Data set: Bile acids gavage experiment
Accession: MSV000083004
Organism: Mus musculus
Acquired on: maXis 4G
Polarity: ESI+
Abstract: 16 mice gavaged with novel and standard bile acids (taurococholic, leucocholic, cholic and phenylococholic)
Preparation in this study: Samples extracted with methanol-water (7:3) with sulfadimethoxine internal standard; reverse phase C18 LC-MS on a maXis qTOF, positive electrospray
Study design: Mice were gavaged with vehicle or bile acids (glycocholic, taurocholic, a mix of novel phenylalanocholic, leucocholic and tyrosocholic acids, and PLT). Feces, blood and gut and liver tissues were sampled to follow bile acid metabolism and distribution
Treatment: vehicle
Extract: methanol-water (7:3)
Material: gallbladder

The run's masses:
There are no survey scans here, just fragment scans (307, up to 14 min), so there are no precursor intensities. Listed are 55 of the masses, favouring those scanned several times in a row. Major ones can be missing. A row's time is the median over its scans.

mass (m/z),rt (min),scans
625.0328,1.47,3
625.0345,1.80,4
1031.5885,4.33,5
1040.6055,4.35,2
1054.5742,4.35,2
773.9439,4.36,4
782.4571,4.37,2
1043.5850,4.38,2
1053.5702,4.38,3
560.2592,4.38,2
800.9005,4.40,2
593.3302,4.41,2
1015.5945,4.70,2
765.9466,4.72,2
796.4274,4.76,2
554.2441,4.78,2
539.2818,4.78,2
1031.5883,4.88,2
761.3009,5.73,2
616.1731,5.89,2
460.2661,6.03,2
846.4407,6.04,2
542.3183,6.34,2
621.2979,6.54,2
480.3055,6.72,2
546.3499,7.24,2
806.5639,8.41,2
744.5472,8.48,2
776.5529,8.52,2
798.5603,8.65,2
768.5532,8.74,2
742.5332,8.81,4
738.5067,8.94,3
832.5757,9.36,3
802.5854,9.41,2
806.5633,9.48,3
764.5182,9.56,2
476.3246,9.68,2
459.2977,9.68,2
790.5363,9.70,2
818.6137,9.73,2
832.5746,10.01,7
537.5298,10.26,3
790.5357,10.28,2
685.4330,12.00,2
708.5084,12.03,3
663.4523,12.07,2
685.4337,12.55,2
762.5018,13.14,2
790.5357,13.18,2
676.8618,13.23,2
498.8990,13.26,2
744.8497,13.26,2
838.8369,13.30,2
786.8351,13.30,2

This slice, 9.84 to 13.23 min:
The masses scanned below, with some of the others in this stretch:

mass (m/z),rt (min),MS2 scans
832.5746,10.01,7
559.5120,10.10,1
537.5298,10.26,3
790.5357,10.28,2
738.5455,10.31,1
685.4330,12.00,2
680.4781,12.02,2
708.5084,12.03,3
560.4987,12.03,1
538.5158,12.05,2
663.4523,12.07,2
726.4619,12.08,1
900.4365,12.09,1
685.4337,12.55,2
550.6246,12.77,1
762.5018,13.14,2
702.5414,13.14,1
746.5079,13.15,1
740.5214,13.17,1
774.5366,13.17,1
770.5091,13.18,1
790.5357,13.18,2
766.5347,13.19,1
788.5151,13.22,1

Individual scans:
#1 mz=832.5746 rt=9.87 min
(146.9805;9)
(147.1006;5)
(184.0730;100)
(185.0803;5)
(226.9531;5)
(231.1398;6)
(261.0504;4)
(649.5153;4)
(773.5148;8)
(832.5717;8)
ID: Lipid PC 40:7 (C48H82NO8P, [M+H]+); chains and positions are not fixed. This scan alone may not settle the call.
Annotated peaks: m/z 147.1006 C7H15O3+; m/z 185.0803 C9H13O4+; m/z 261.0504 C10H14O6P+; m/z 773.5148 C45H74O8P+ loss of C3H9N

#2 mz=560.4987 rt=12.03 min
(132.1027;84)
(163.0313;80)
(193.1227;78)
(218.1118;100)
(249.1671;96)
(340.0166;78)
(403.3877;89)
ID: Composition C34H67NNaO3+; not identified further. This ion alone may not settle the call.

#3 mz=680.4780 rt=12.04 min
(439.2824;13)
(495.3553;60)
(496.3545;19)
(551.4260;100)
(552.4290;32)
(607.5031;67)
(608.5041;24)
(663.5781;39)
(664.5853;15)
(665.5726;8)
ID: Ion formula probably C42H67NO4P+. This scan alone may not settle the call.

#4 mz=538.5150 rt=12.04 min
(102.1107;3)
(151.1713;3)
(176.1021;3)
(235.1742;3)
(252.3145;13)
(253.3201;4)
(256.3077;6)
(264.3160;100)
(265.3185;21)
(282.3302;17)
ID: Composition C34H68NO3+; not identified further. This scan alone may not settle the call. Some main peaks are unassigned, so the spectrum may be mixed.

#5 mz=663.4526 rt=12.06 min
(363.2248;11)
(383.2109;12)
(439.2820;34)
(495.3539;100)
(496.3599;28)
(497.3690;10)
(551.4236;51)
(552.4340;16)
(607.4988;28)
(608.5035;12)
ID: Ion formula probably C42H64O4P+. This scan alone may not settle the call. Some main peaks are unassigned, so the spectrum may be mixed.

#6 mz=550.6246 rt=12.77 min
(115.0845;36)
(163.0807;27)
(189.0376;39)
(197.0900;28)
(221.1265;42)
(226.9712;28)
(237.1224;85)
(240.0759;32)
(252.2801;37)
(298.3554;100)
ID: Ion formula probably C38H80N+.

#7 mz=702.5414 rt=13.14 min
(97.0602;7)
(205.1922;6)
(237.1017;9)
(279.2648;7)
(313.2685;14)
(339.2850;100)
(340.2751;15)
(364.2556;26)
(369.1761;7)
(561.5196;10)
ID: Composition C39H77NO7P+; not identified further. Some main peaks are unassigned, so the spectrum may be mixed.

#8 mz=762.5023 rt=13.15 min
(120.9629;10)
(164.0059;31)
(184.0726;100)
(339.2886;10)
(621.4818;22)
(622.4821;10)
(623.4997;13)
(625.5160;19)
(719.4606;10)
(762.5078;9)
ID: Ion formula probably C41H74NNaO8P+.
Annotated peaks: m/z 339.2886 C21H39O3+; m/z 621.4818 C39H66NaO4+; m/z 625.5160 C39H70NaO4+; m/z 719.4606 C39H69NaO8P+ loss of C2H5N; m/z 762.5078 C41H74NNaO8P+ precursor

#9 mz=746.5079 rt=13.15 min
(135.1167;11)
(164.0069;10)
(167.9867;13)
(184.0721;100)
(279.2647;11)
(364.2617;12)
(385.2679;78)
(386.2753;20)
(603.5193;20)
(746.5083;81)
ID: Ion formula probably C43H73NO7P+. This scan alone may not settle the call.

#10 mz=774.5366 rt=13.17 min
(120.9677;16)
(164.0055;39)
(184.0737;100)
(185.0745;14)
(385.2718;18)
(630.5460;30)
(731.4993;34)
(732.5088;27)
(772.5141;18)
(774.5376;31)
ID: Ion formula probably C45H77NO7P+. This scan alone may not settle the call.
Annotated peaks: m/z 120.9677 C2H2O4P+; m/z 630.5460 C40H72NO4+; m/z 731.4993 C43H72O7P+ loss of C2H5N; m/z 732.5088 C43H73O7P+•; m/z 774.5376 C45H77NO7P+ precursor

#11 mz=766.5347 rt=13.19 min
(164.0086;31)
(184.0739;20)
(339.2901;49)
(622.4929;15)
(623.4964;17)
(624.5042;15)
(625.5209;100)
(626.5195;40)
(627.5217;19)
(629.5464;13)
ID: Composition C43H77NO8P+; not identified further.
Annotated peaks: m/z 339.2901 C21H39O3+; m/z 622.4929 C37H69NO4P+; m/z 625.5209 C41H69O4+; m/z 629.5464 C41H73O4+

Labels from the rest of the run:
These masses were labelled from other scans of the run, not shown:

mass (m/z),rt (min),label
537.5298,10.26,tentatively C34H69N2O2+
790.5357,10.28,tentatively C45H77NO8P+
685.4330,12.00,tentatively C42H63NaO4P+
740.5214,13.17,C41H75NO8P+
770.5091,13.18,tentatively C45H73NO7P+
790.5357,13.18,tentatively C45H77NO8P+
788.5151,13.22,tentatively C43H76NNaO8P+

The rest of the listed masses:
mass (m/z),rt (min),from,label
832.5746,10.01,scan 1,"likely PC 40:7, C48H82NO8P [M+H]+"
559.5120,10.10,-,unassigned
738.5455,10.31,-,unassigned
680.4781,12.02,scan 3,tentatively C42H67NO4P+
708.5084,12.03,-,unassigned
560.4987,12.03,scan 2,probably C34H67NNaO3+
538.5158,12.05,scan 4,probably C34H68NO3+ (the spectrum may be mixed)
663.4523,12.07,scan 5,tentatively C42H64O4P+ (the spectrum may be mixed)
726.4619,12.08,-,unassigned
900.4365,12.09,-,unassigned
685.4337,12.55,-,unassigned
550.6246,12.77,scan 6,tentatively C38H80N+
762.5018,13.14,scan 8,tentatively C41H74NNaO8P+
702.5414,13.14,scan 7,probably C39H77NO7P+ (the spectrum may be mixed)
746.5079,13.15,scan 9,tentatively C43H73NO7P+
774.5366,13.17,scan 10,tentatively C45H77NO7P+
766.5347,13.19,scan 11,C43H77NO8P+